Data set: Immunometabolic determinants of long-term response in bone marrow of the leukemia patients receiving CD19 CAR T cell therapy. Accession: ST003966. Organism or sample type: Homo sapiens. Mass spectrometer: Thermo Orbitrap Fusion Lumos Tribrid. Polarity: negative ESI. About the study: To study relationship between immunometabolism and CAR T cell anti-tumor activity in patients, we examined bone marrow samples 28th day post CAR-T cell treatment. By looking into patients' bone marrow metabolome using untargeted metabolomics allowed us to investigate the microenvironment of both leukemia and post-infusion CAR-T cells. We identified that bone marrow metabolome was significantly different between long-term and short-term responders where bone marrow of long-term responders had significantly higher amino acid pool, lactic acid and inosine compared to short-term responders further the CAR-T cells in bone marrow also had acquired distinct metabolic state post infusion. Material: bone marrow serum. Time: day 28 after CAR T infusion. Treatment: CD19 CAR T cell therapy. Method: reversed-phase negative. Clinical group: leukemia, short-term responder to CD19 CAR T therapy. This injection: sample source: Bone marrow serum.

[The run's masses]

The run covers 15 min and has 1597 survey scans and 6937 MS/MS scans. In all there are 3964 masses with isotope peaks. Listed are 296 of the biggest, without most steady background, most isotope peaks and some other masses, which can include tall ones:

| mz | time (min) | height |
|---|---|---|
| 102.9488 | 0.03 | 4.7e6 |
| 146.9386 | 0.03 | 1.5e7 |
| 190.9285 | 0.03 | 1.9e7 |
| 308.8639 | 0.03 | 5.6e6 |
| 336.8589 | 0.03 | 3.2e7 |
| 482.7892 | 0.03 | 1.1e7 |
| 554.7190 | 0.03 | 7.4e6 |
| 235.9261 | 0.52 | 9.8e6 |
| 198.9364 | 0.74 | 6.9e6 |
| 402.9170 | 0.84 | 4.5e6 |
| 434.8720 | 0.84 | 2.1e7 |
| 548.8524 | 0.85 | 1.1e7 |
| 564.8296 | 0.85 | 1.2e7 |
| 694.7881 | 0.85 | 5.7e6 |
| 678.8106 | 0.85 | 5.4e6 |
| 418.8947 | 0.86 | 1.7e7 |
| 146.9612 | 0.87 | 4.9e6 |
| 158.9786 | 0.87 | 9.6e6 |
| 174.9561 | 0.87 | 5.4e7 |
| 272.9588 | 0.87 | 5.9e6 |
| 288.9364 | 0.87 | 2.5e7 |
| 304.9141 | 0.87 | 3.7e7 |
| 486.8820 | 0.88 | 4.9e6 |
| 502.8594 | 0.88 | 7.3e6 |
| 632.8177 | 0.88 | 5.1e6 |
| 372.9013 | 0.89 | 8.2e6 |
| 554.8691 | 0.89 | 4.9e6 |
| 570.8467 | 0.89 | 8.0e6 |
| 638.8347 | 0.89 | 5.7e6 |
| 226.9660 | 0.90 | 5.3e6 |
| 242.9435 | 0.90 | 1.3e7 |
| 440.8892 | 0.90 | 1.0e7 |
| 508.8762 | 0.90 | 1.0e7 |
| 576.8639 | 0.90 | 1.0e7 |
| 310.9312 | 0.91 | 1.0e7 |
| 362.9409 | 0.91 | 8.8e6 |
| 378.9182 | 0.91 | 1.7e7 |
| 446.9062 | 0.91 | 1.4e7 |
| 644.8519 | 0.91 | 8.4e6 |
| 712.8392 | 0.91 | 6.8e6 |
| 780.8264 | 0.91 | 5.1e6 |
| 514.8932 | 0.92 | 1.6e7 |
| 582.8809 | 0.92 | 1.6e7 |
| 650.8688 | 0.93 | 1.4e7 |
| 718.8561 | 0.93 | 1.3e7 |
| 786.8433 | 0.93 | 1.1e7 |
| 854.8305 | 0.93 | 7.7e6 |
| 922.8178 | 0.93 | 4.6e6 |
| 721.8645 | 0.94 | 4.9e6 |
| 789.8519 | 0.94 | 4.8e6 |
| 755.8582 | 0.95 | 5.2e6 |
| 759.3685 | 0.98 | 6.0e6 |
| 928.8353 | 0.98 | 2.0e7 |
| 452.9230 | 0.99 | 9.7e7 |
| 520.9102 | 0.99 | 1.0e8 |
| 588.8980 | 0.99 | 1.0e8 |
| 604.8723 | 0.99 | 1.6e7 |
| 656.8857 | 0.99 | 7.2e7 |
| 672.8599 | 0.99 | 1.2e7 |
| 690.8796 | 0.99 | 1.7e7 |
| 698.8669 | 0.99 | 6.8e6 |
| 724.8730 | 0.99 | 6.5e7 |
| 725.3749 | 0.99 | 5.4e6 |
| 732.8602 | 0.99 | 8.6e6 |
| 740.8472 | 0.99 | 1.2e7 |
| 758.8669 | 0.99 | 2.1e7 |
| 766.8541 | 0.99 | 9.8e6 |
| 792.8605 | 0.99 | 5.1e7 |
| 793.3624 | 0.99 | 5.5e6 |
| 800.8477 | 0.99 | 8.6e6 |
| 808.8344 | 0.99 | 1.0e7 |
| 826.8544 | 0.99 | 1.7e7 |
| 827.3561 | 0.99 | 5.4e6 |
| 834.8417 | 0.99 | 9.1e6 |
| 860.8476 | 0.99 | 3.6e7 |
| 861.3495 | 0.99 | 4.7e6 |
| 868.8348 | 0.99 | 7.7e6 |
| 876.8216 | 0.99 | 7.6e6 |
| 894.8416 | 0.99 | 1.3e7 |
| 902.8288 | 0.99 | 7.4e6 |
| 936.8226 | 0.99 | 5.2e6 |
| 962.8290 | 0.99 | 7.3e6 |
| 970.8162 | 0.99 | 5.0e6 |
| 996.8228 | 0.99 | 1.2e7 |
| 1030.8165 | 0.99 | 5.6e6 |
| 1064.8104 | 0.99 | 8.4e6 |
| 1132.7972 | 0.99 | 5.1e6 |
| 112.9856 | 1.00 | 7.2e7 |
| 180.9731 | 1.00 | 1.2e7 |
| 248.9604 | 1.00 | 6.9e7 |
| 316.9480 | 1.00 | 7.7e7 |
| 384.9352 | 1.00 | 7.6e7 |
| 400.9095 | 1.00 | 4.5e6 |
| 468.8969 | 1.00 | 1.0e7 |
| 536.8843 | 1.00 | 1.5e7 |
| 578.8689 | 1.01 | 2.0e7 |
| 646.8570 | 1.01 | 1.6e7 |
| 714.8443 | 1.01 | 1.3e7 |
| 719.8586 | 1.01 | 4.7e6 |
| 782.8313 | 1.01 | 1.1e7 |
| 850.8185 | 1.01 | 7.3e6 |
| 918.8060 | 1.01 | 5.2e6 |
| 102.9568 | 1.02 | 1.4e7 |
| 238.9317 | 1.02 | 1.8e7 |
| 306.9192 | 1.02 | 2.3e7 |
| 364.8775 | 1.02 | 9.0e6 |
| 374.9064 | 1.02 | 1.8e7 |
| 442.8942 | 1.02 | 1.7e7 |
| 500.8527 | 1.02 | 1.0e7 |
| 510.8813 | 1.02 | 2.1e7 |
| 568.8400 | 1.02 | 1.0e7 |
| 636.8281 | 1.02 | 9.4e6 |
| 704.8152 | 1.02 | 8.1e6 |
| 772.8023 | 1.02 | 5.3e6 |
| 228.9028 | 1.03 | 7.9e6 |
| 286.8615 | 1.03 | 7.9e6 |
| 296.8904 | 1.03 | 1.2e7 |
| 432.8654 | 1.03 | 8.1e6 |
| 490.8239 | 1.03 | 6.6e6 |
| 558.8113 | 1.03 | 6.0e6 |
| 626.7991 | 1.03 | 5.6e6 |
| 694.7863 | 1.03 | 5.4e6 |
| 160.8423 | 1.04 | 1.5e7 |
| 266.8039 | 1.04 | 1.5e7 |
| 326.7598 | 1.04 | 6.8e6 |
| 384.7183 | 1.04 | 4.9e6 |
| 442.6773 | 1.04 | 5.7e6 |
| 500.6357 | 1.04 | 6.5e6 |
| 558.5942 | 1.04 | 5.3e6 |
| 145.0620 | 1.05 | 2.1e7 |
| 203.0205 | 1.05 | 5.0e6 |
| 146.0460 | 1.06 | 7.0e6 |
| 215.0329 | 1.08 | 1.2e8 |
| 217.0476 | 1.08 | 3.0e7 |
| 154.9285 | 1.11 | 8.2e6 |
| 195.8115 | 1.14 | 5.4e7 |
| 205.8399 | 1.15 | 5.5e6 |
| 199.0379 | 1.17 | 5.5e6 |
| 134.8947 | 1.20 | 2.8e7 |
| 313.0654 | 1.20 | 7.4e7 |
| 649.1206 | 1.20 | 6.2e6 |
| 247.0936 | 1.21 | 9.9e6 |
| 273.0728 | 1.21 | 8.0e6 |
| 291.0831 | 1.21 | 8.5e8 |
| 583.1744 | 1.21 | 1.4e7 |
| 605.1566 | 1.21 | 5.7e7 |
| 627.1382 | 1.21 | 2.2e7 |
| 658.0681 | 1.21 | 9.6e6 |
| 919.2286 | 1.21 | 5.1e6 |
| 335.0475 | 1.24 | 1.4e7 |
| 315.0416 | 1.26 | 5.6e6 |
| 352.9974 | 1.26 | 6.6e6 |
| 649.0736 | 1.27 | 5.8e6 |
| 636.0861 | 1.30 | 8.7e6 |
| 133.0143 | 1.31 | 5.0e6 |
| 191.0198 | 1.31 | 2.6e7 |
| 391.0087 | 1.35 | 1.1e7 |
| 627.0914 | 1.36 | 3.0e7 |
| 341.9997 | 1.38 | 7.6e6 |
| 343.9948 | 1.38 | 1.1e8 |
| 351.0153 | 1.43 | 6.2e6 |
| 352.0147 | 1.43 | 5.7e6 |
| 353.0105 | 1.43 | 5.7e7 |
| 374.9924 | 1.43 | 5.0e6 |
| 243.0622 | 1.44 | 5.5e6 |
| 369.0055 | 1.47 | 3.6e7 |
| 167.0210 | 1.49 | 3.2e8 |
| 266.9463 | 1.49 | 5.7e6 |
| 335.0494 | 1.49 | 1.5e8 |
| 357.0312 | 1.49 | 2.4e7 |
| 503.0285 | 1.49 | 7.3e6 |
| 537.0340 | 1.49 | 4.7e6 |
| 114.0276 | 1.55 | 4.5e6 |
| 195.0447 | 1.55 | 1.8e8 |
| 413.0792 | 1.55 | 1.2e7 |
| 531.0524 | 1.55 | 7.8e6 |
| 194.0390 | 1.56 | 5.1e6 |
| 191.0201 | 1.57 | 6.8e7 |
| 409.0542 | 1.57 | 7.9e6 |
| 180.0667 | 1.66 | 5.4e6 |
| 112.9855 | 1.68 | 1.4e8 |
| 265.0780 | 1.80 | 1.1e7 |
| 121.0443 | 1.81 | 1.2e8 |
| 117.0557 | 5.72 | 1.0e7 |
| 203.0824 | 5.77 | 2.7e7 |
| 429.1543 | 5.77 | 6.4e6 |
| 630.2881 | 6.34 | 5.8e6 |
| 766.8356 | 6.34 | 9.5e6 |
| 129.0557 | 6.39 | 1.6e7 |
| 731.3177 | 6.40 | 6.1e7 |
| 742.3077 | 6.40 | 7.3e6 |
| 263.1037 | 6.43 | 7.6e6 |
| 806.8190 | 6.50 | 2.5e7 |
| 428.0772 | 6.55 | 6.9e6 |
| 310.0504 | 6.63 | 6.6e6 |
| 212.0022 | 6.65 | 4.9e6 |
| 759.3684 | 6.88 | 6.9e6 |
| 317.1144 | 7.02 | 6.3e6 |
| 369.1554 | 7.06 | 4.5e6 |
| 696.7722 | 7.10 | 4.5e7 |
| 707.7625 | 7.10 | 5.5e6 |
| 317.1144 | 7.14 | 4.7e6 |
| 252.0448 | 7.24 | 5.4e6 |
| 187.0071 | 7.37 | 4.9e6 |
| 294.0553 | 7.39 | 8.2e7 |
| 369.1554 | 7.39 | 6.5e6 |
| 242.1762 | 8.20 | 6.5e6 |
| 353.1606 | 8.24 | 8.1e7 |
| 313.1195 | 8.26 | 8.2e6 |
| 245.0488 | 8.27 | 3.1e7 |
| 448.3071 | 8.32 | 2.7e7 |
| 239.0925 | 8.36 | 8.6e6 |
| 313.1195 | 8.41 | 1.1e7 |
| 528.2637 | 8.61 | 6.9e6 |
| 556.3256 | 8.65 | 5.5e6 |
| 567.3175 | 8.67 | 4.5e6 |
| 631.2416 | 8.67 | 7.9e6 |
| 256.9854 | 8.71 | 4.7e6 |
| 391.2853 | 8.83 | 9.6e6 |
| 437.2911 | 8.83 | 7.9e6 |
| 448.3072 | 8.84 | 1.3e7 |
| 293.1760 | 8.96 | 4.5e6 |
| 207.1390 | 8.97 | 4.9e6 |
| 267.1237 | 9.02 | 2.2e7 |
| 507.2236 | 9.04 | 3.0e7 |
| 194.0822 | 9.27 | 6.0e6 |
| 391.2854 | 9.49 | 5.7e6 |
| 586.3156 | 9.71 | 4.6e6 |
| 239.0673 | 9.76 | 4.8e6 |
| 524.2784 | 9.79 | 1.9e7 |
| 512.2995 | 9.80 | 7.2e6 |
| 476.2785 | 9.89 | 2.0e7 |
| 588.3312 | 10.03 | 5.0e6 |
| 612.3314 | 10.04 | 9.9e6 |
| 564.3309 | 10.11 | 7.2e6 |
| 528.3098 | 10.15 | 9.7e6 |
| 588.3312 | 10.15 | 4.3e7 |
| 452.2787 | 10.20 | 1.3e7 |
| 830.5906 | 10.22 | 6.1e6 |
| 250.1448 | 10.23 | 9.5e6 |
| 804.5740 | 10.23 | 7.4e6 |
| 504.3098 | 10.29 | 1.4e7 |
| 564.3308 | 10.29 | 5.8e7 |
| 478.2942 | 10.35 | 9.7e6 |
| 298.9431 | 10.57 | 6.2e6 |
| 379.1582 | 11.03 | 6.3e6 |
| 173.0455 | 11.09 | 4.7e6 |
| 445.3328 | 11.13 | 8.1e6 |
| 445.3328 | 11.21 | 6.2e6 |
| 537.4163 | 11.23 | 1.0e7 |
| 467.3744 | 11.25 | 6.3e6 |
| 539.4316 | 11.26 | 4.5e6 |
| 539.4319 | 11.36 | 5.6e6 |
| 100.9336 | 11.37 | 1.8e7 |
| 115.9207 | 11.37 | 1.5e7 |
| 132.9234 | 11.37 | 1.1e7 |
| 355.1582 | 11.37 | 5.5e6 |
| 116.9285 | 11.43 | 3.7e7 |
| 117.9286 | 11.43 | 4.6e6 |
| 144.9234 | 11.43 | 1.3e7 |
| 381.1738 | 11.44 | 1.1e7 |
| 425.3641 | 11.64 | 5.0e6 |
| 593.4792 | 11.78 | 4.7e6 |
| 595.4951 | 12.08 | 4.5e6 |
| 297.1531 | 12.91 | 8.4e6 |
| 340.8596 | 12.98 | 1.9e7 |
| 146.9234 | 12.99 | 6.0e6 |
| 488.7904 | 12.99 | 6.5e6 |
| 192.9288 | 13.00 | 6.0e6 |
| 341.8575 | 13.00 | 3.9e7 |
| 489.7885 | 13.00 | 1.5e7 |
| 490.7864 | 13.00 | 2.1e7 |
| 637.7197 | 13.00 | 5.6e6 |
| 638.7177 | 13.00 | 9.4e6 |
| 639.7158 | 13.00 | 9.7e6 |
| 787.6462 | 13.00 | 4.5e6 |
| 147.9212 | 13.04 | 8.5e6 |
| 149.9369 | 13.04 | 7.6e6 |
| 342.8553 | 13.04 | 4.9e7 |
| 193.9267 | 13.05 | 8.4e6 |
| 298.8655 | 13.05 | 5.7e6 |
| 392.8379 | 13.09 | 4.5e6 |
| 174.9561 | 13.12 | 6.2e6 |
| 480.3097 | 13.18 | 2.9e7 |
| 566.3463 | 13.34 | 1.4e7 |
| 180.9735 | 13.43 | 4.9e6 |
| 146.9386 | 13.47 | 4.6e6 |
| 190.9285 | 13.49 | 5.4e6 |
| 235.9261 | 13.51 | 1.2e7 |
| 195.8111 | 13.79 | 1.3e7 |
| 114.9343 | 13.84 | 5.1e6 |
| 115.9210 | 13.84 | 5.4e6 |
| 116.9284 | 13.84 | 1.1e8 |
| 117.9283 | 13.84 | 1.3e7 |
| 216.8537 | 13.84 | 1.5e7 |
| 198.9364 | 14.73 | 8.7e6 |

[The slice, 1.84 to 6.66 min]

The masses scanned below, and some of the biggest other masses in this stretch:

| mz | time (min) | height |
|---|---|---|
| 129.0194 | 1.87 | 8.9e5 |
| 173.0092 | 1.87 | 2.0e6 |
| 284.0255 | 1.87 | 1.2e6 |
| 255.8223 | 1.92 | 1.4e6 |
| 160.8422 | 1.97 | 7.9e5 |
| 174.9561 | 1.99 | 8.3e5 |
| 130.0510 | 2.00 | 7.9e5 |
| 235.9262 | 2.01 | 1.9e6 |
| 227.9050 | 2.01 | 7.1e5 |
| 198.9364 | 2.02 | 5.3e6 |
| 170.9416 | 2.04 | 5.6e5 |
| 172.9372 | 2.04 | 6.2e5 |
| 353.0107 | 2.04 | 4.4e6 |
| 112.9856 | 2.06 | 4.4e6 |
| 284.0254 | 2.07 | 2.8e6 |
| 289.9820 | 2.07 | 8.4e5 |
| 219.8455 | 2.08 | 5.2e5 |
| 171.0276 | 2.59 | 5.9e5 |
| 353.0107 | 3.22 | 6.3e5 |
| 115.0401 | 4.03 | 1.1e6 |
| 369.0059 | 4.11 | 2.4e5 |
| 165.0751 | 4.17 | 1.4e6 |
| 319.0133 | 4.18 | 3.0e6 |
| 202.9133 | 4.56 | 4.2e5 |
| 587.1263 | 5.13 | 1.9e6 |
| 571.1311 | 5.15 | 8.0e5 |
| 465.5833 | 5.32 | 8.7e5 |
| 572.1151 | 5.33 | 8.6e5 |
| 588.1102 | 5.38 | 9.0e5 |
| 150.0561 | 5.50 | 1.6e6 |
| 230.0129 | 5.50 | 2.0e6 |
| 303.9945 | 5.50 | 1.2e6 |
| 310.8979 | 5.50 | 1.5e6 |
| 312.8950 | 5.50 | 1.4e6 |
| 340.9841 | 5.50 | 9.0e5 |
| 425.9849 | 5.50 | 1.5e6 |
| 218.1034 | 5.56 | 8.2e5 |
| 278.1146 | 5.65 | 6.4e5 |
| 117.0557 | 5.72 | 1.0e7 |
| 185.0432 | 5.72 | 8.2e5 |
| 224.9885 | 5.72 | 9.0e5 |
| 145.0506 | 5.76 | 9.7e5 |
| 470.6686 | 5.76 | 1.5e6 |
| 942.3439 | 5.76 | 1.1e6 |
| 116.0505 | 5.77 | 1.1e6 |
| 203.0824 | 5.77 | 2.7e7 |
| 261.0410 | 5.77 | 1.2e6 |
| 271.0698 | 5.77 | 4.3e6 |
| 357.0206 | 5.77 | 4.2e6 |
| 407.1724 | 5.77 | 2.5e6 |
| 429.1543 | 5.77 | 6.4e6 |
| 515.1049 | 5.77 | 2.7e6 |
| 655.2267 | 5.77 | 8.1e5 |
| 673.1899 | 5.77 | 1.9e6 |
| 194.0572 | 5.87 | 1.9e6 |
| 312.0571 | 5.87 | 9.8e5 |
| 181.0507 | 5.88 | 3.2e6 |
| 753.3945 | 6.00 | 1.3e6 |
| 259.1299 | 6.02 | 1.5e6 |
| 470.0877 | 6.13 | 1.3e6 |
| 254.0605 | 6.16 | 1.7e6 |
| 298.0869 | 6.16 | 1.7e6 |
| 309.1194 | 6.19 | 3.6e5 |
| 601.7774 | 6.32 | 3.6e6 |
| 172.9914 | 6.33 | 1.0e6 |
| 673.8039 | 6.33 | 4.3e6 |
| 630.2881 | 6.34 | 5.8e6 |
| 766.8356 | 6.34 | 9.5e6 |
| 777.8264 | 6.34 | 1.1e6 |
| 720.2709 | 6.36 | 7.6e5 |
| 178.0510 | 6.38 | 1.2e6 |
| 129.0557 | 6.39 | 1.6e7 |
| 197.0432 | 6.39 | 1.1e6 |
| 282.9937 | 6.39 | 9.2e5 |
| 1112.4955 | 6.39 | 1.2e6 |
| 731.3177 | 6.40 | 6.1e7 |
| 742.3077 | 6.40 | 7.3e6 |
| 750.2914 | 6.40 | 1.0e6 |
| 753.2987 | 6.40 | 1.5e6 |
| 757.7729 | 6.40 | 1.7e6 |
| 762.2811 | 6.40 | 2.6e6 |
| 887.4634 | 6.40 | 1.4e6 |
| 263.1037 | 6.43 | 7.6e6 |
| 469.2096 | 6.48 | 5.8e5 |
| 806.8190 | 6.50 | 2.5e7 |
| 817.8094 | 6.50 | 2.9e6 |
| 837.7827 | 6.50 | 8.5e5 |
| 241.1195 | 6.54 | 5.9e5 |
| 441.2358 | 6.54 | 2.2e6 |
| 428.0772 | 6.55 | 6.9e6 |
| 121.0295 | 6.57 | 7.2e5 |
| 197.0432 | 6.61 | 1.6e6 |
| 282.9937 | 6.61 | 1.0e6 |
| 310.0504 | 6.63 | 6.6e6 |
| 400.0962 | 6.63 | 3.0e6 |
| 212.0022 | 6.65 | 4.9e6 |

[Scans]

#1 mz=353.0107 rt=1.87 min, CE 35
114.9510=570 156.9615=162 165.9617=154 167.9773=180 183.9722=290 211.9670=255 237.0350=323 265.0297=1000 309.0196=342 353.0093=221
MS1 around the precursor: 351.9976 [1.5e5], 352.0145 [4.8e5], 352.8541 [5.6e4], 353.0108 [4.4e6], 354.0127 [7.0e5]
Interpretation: Likely inorganic or metal-containing ion. This scan alone may not settle the call. Estimated probability 0.78.

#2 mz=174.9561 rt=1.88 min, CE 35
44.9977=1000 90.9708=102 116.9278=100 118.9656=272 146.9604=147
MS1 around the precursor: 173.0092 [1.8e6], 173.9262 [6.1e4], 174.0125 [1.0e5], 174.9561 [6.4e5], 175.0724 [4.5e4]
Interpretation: Likely inorganic or metal-containing ion. Estimated probability 0.80.

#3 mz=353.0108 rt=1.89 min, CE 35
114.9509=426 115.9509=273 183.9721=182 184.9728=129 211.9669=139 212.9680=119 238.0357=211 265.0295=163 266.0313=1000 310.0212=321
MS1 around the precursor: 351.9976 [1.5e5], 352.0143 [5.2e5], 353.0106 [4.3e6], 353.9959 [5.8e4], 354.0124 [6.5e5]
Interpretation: Likely inorganic or metal-containing ion. This scan alone may not settle the call. Estimated probability 0.78.

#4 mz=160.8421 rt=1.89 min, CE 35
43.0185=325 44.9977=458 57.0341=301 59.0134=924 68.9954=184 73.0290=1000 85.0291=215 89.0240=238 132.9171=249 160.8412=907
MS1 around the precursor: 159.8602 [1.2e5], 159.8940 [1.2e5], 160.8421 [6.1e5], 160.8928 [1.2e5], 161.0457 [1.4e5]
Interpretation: Unassigned.

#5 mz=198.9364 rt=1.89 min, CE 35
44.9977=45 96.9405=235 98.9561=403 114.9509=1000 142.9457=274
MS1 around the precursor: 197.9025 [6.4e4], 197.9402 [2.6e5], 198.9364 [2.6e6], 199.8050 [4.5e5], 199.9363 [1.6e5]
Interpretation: Likely inorganic or metal-containing ion. Estimated probability 0.80.

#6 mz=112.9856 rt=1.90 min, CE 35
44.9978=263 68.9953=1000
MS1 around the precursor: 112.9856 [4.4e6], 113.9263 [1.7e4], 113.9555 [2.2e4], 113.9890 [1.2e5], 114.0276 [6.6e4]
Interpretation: [M-H]- of C2HF3O2, probably Trifluoroacetic acid, O=C(O)C(F)(F)F. Estimated probability 0.81.
Peak assignments: 68.9953 CF3-
Candidates for C2HF3O2 [M-H]-, with the chance of each: Trifluoroacetic acid, O=C(O)C(F)(F)F, p=0.81; none of these, p=0.19

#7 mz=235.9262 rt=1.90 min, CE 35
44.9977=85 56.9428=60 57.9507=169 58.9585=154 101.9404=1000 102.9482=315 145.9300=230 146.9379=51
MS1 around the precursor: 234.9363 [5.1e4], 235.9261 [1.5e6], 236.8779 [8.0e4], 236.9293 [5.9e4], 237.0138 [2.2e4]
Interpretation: Likely inorganic or metal-containing ion. Estimated probability 0.80.

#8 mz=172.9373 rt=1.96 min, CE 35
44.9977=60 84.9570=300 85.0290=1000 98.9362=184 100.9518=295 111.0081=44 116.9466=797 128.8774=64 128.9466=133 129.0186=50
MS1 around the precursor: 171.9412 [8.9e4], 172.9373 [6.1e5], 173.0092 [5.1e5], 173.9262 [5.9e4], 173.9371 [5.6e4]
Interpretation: Likely inorganic or metal-containing ion. This scan alone may not settle the call. Estimated probability 0.78. The spectrum may be mixed.

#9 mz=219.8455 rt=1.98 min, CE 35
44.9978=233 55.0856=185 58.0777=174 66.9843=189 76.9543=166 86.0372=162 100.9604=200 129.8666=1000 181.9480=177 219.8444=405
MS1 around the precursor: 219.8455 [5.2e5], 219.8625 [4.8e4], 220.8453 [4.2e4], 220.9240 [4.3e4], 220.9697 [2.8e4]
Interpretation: Likely inorganic or metal-containing ion. This scan alone may not settle the call. Estimated probability 0.78.

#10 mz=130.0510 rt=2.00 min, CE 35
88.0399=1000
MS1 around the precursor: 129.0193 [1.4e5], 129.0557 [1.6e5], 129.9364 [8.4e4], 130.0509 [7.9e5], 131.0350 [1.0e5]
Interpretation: Tentatively N-acetylalanine, CC(=O)NC(C)C(=O)O or a related isomer (C5H9NO3, [M-H]-). Estimated probability 0.68.
Peak assignments: 88.0399 C3H6NO2-
Candidates for C5H9NO3 [M-H]-, with the chance of each: N-acetylalanine, CC(=O)NC(C)C(=O)O, p=0.40; none of these, p=0.60

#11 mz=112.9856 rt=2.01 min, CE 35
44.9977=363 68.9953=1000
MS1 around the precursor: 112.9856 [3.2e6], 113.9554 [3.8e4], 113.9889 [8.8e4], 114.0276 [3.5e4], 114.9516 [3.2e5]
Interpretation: [M-H]- of C2HF3O2, probably Trifluoroacetic acid, O=C(O)C(F)(F)F. Estimated probability 0.81. Likely class: Carboxylic acids and derivatives.
Peak assignments: 68.9953 CF3-
Candidates for C2HF3O2 [M-H]-, with the chance of each: Trifluoroacetic acid, O=C(O)C(F)(F)F, p=0.81; none of these, p=0.19

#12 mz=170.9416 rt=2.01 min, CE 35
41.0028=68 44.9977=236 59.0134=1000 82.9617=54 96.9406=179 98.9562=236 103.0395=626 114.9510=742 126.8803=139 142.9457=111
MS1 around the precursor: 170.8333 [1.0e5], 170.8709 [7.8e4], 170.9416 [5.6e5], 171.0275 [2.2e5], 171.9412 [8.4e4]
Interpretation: Likely inorganic or metal-containing ion. Estimated probability 0.80.

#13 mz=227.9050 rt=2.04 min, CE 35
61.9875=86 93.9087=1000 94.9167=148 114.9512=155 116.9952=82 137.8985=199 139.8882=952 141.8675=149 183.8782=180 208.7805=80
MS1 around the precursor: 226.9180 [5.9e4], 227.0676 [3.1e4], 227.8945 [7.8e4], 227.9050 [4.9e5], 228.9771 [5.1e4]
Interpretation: Likely inorganic or metal-containing ion. Estimated probability 0.80.

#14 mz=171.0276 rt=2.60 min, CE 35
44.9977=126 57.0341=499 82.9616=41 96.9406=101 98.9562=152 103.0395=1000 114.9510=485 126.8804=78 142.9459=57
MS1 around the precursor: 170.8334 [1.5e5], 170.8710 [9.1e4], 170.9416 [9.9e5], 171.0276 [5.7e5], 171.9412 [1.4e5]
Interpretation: Likely formula C4H8O3 ([M-H+HCOONa]-, ion C5H8NaO5-). Another ion of the same compound would help confirm this. Estimated probability 0.90.
Peak assignments: 44.9977 CHO2-; 57.0341 C3H5O-; 103.0395 C4H7O3-

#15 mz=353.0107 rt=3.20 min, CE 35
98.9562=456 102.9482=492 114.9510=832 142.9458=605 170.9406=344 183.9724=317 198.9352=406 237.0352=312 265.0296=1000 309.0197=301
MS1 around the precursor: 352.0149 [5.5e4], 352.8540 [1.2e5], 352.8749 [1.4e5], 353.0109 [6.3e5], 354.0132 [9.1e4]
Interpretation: Likely inorganic or metal-containing ion. Estimated probability 0.80.

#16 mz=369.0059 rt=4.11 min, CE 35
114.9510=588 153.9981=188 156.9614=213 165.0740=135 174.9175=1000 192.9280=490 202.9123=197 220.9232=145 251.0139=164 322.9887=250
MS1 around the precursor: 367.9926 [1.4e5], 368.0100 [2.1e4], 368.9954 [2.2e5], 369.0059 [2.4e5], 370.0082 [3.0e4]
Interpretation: Likely inorganic or metal-containing ion. Estimated probability 0.65. The spectrum may be mixed.

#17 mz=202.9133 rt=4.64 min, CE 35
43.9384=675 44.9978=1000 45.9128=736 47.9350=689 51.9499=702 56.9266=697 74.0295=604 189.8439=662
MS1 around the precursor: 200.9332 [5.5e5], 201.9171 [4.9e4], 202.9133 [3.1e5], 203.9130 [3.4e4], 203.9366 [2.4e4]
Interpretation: Likely inorganic or metal-containing ion. Estimated probability 0.65.

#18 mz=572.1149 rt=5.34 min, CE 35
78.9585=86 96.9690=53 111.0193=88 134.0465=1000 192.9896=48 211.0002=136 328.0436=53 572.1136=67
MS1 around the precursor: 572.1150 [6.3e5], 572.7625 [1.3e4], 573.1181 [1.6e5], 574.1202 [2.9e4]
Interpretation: Likely formula C19H24N7O12P ([M-H]-, ion C19H23N7O12P-). Estimated probability 0.99.
Peak assignments: 78.9585 O3P-; 96.9690 H2O4P-; 111.0193 C4H3N2O2-; 134.0465 C5H4N5-; 192.9896 C5H6O6P-; 211.0002 C5H8O7P-; 572.1136 C19H23N7O12P- (precursor)
Candidates for C19H24N7O12P [M-H]-, with the chance of each: Nc1ncnc2c1ncn2C1OC(CO)C(OP(=O)(O)OCC2OC(n3ccc(=O)[nH]c3=O)C(O)C2O)C1O, p=0.48; Uridylyladenosine, Nc1ncnc2c1ncn2C1OC(COP(=O)(O)OC2C(CO)OC(n3ccc(=O)[nH]c3=O)C2O)C(O)C1O, p=0.15; Nc1ncnc2c1ncn2C1OC(CO)C(O)C1OP(=O)(O)OCC1OC(n2ccc(=O)[nH]c2=O)C(O)C1O, p=0.07; Nc1ncnc2c1ncn2C1OC(COP(=O)(O)OC2C(O)C(CO)OC2n2ccc(O)nc2=O)C(O)C1O, p=0.05; none of these, p=0.25

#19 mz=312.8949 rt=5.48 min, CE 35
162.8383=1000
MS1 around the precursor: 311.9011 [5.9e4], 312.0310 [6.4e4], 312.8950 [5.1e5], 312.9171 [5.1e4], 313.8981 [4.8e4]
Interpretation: Likely inorganic or metal-containing ion. Estimated probability 0.65.

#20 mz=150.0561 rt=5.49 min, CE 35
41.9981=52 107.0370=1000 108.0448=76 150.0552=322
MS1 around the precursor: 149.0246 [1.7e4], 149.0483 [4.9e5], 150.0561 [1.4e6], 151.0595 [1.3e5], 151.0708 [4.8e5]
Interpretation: Composition C8H8NO2-; not identified further. Estimated probability 1.00.
Peak assignments: 41.9981 CNO-; 107.0370 C6H5NO-•; 108.0448 C6H6NO-; 150.0552 C8H8NO2- (precursor)

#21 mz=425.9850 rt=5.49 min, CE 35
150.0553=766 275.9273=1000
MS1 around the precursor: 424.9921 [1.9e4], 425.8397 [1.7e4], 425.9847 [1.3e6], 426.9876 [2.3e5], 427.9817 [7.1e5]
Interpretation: Likely inorganic or metal-containing ion. Estimated probability 0.65.

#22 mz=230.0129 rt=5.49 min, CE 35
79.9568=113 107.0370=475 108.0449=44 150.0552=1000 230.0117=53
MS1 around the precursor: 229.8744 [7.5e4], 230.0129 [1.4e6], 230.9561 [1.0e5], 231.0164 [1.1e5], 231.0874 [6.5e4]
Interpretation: Likely Paracetamol sulfate, CC(=O)Nc1ccc(OS(=O)(=O)O)cc1 or a close isomer (C8H9NO5S, [M-H]-). Estimated probability 0.82.
Peak assignments: 107.0370 C6H5NO-•; 108.0449 C6H6NO-; 150.0552 C8H8NO2-; 230.0117 C8H8NO5S- (precursor)
Candidates for C8H9NO5S [M-H]-, with the chance of each: Paracetamol sulfate, CC(=O)Nc1ccc(OS(=O)(=O)O)cc1, p=0.46; none of these, p=0.54

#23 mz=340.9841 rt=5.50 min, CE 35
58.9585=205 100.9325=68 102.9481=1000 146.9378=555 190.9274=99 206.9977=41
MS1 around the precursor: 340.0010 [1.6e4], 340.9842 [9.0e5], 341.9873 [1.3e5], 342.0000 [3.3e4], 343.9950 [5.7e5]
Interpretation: Likely inorganic or metal-containing ion. Estimated probability 0.65.

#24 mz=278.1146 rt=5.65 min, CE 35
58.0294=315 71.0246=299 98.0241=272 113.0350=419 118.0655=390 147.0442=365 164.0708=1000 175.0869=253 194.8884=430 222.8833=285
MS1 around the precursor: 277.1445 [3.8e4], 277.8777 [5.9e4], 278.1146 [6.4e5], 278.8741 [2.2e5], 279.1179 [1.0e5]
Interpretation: Tentatively asparaginyl-phenylalanine, NC(=O)CC(N)C(=O)NC(Cc1ccccc1)C(=O)O or a related isomer (C13H17N3O4, [M-H]-). Estimated probability 0.51. Likely class: Carboxylic acids and derivatives.
Peak assignments: 58.0294 C2H4NO-; 71.0246 C2H3N2O-; 98.0241 C4H4NO2-; 113.0350 C4H5N2O2-; 118.0655 C8H8N-; 147.0442 C9H7O2-; 164.0708 C9H10NO2-; 175.0869 C10H11N2O-

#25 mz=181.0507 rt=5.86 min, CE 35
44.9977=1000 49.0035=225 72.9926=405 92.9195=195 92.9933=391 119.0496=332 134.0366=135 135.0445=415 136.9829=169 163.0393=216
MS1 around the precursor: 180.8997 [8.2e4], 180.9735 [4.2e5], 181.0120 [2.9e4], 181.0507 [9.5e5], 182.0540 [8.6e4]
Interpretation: Composition C9H9O4-; not identified further. Estimated probability 1.00.
Peak assignments: 44.9977 CHO2-; 72.9926 C2HO3-; 119.0496 C8H7O-; 134.0366 C8H6O2-•; 135.0445 C8H7O2-; 163.0393 C9H7O3-

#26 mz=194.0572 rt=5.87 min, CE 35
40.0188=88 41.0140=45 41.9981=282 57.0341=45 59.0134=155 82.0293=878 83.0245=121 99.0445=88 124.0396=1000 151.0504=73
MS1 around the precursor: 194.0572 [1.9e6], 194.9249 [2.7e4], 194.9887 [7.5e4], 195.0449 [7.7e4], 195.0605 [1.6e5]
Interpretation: Likely formula C8H9N3O3 ([M-H]-, ion C8H8N3O3-). Estimated probability 0.91.
Peak assignments: 40.0188 C2H2N-; 41.9981 CNO-; 57.0341 C3H5O-; 59.0134 C2H3O2-; 82.0293 C4H4NO-; 83.0245 C3H3N2O-; 99.0445 C5H7O2-; 124.0396 C6H6NO2-; 151.0504 C7H7N2O2-

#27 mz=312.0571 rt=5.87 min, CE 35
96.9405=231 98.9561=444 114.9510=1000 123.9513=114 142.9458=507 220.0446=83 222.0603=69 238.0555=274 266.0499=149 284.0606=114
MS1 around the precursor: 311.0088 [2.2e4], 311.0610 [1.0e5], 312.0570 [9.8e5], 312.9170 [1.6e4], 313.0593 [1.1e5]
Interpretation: Mass differences fit CO to 284.0606, CH2O2 to 266.0499, C2H2O3 to 238.0555.

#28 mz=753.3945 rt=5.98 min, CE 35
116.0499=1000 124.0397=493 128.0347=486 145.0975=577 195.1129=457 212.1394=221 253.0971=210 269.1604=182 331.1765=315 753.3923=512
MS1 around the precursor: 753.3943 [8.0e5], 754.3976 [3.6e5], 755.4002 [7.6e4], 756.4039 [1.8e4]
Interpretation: No annotation.

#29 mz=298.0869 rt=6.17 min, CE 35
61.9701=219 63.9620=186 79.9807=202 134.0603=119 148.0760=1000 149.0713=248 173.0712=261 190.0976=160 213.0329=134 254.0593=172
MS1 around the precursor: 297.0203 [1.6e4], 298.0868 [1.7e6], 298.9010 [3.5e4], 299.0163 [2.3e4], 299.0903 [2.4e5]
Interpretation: Likely formula C12H17N3O4S ([M-H]-, ion C12H16N3O4S-). Estimated probability 0.97.
Peak assignments: 134.0603 C8H8NO-; 148.0760 C9H10NO-; 149.0713 C8H9N2O-; 173.0712 C10H9N2O-; 190.0976 C10H12N3O-; 213.0329 C8H9N2O3S-; 254.0593 C10H12N3O3S-

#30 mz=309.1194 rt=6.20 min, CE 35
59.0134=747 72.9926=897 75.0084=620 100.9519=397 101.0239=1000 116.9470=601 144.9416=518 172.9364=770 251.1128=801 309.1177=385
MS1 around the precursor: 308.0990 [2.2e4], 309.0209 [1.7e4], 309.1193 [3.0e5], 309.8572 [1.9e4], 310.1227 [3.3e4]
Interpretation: Tentative composition C12H21O9-.

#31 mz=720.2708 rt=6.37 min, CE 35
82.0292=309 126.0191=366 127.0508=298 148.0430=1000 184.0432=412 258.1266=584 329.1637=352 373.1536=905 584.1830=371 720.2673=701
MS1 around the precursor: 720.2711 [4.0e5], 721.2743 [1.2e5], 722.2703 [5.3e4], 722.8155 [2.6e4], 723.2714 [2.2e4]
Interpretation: Unknown.

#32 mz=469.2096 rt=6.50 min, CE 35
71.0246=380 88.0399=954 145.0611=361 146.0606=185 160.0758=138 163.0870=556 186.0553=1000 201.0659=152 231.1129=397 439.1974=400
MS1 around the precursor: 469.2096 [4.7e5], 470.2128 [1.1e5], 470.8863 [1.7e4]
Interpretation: Tentative composition C24H29N4O6-. Estimated probability 0.59.
Peak assignments: 71.0246 C2H3N2O-; 88.0399 C3H6NO2-; 145.0611 C5H9N2O3-; 146.0606 C9H8NO-; 160.0758 C10H10NO-; 163.0870 C9H11N2O-; 186.0553 C11H8NO2-; 201.0659 C11H9N2O2-; 231.1129 C13H15N2O2-; 439.1974 C23H27N4O5-

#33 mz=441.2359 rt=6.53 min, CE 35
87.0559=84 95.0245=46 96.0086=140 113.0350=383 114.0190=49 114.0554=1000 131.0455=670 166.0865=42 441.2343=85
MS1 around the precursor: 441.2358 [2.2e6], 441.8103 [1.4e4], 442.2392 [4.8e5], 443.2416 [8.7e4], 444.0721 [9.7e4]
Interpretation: Likely formula C20H34N4O7 ([M-H]-, ion C20H33N4O7-). Estimated probability 0.99.
Peak assignments: 87.0559 C3H7N2O-; 95.0245 C4H3N2O-; 96.0086 C4H2NO2-; 113.0350 C4H5N2O2-; 114.0190 C4H4NO3-; 114.0554 C5H8NO2-; 131.0455 C4H7N2O3-; 166.0865 C9H12NO2-; 441.2343 C20H33N4O7- (precursor)
Candidates for C20H34N4O7 [M-H]-, with the chance of each: CCC(C)C(NC(=O)C(N)CC(=O)O)C(=O)NC(C(=O)N1CCCC1C(=O)O)C(C)C (in silico), p=0.05; CC(C)CC(NC(=O)C(N)CC(=O)O)C(=O)NC(C(=O)N1CCCC1C(=O)O)C(C)C (in silico), p=0.05; none of these, p=0.90

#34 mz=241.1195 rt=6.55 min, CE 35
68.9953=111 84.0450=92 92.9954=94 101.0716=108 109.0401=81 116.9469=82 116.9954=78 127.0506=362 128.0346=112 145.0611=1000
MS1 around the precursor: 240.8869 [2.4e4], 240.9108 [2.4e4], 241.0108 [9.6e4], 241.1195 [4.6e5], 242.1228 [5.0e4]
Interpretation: Likely formula C11H18N2O4 ([M-H]-, ion C11H17N2O4-). Estimated probability 0.94.
Peak assignments: 84.0450 C4H6NO-; 101.0716 C4H9N2O-; 109.0401 C5H5N2O-; 127.0506 C5H7N2O2-; 128.0346 C5H6NO3-; 145.0611 C5H9N2O3-
Candidates for C11H18N2O4 [M-H]-, with the chance of each: CCC=CCC(=O)NC(CCC(N)=O)C(=O)O (in silico), p=0.12; none of these, p=0.88

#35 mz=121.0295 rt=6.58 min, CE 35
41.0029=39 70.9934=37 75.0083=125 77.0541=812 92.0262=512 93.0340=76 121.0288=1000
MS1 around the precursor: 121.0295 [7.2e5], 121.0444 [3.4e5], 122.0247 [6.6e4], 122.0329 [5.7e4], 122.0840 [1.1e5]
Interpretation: Composition C7H5O2-; not identified further.

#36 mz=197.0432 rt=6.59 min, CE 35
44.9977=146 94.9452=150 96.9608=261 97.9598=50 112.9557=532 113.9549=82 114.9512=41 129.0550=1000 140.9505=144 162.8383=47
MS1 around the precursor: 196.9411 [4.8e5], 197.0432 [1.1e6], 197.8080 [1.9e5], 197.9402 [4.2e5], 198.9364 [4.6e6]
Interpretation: Composition C7H10NaO5-; not identified further. Another ion of the same compound would help confirm this. Estimated probability 0.97.
Peak assignments: 44.9977 CHO2-; 129.0550 C6H9O3-

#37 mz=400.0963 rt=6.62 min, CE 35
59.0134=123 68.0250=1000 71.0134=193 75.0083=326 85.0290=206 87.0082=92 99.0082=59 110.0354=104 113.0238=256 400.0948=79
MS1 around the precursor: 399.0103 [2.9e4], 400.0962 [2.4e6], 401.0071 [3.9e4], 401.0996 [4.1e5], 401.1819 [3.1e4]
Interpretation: Likely formula C16H17F2N3O7 ([M-H]-, ion C16H16F2N3O7-). Estimated probability 0.91. Likely class: Organooxygen compounds.
Peak assignments: 59.0134 C2H3O2-; 71.0134 C3H3O2-; 75.0083 C2H3O3-; 85.0290 C4H5O2-; 87.0082 C3H3O3-; 99.0082 C4H3O3-; 110.0354 C4H4N3O-; 113.0238 C5H5O3-; 400.0948 C16H16F2N3O7- (precursor)
Candidates for C16H17F2N3O7 [M-H]-, with the chance of each: O=C(O)C1OC(OC(Cn2cncn2)c2ccc(F)cc2F)C(O)C(O)C1O (in silico), p=0.22; none of these, p=0.78

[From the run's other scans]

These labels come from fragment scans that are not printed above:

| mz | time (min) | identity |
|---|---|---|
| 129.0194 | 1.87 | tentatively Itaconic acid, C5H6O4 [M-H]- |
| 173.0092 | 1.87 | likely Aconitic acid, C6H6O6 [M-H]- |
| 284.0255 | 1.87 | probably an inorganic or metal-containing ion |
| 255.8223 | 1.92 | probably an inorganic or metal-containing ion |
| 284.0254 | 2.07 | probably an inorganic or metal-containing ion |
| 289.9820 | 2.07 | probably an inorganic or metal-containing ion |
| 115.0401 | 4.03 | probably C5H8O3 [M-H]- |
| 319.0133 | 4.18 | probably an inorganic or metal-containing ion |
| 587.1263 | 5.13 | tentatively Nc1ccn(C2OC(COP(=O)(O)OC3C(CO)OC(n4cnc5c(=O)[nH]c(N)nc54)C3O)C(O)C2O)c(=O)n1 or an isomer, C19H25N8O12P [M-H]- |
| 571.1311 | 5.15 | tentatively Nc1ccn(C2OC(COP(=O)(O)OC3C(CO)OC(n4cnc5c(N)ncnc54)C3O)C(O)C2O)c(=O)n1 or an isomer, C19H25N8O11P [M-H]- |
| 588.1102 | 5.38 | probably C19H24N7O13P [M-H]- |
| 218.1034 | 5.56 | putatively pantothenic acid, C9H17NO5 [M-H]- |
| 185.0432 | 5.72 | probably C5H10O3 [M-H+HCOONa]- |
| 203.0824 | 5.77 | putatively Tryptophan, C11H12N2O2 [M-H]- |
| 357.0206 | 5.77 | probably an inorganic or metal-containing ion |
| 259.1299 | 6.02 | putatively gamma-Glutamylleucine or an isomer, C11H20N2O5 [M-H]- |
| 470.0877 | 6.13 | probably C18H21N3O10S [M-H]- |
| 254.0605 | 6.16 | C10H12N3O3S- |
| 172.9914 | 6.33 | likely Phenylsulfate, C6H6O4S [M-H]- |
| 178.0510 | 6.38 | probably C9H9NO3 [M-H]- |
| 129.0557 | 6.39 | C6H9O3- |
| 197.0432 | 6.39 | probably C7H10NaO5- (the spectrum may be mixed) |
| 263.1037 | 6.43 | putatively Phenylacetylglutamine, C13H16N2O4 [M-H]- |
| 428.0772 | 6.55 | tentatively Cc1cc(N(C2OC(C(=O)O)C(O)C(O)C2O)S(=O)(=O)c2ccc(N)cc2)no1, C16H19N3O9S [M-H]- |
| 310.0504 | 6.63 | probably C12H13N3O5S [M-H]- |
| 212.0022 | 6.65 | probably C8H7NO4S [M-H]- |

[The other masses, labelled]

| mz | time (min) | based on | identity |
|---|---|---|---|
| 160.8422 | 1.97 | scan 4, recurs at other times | unknown (perhaps background, or a peak's tail) |
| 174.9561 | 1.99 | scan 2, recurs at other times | probably an inorganic or metal-containing ion (perhaps background, or a peak's tail) |
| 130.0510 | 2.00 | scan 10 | tentatively N-acetylalanine or an isomer, C5H9NO3 [M-H]- |
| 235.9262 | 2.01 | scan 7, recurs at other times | probably an inorganic or metal-containing ion (perhaps background, or a peak's tail) |
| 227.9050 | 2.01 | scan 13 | probably an inorganic or metal-containing ion |
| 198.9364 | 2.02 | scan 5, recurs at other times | probably an inorganic or metal-containing ion (perhaps background, or a peak's tail) |
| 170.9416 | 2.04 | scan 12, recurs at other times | probably an inorganic or metal-containing ion (perhaps background, or a peak's tail) |
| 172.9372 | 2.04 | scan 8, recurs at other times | probably an inorganic or metal-containing ion (perhaps background, or a peak's tail) |
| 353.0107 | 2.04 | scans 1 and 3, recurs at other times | probably an inorganic or metal-containing ion (perhaps background, or a peak's tail) |
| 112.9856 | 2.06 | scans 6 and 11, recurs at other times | likely Trifluoroacetic acid, C2HF3O2 [M-H]-, usually a lab contaminant (perhaps background, or a peak's tail) |
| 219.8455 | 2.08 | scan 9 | probably an inorganic or metal-containing ion |
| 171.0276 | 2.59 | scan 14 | probably C4H8O3 [M-H+HCOONa]- |
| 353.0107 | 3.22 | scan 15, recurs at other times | probably an inorganic or metal-containing ion (perhaps background, or a peak's tail) |
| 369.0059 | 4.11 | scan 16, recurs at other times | probably an inorganic or metal-containing ion (perhaps background, or a peak's tail) |
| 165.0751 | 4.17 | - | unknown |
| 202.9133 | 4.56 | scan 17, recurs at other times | probably an inorganic or metal-containing ion (perhaps background, or a peak's tail) |
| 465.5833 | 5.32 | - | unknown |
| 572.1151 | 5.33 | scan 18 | probably C19H24N7O12P [M-H]- |
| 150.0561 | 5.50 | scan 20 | C8H8NO2- |
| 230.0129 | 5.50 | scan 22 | likely Paracetamol sulfate or an isomer, C8H9NO5S [M-H]- |
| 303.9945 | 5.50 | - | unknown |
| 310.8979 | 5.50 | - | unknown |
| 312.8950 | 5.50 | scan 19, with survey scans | probably an isotope peak of 310.8979 |
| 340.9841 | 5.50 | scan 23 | probably an inorganic or metal-containing ion |
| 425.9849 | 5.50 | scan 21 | probably an inorganic or metal-containing ion |
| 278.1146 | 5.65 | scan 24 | tentatively asparaginyl-phenylalanine or an isomer, C13H17N3O4 [M-H]- |
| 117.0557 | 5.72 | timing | probably [M-H]- of the molecule that gives 185.0432 (C5H10O3) |
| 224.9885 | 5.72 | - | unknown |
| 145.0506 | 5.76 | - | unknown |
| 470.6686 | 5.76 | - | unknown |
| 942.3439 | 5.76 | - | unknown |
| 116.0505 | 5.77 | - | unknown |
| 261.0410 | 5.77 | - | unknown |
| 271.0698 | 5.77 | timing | probably [M-H+HCOONa]- of the molecule that gives 203.0824 (putatively Tryptophan) |
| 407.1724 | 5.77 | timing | probably [2M-H]- of the molecule that gives 203.0824 (putatively Tryptophan) |
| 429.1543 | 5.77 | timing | probably [2M+Na-2H]- of the molecule that gives 203.0824 (putatively Tryptophan) |
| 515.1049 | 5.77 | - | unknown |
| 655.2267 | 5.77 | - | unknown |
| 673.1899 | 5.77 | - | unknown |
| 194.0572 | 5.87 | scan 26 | probably C8H9N3O3 [M-H]- |
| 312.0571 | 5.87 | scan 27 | unknown |
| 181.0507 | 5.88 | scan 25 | C9H9O4- |
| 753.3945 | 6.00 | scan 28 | unknown |
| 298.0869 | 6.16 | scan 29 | probably C12H17N3O4S [M-H]- |
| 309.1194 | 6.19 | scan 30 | tentatively C12H21O9- |
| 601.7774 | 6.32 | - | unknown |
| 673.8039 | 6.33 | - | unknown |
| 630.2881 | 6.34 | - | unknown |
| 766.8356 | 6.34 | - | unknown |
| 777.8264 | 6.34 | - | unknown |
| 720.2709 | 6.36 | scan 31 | unknown |
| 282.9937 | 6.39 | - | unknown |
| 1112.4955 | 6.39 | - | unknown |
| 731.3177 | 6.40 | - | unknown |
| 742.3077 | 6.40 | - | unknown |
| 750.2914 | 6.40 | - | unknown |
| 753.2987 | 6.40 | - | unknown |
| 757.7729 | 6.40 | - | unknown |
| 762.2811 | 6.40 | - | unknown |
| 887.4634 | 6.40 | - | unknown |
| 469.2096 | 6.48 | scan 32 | tentatively C24H29N4O6- |
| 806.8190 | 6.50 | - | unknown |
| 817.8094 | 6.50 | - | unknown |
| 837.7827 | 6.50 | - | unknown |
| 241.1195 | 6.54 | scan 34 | probably C11H18N2O4 [M-H]- |
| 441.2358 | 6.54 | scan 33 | probably C20H34N4O7 [M-H]- |
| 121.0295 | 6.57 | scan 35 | probably C7H5O2- |
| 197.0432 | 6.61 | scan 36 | probably C7H10NaO5- |
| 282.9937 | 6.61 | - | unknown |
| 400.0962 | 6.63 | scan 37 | probably C16H17F2N3O7 [M-H]- |

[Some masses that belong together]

- At 5.72 min, 2 masses probably come from one molecule, C5H10O3: 185.0432 [M-H+HCOONa]- and 117.0557 [M-H]-.
- At 5.77 min, 4 masses probably come from one molecule, putatively Tryptophan (C11H12N2O2): 203.0824 [M-H]-, 271.0698 [M-H+HCOONa]-, 407.1724 [2M-H]- and 429.1543 [2M+Na-2H]-.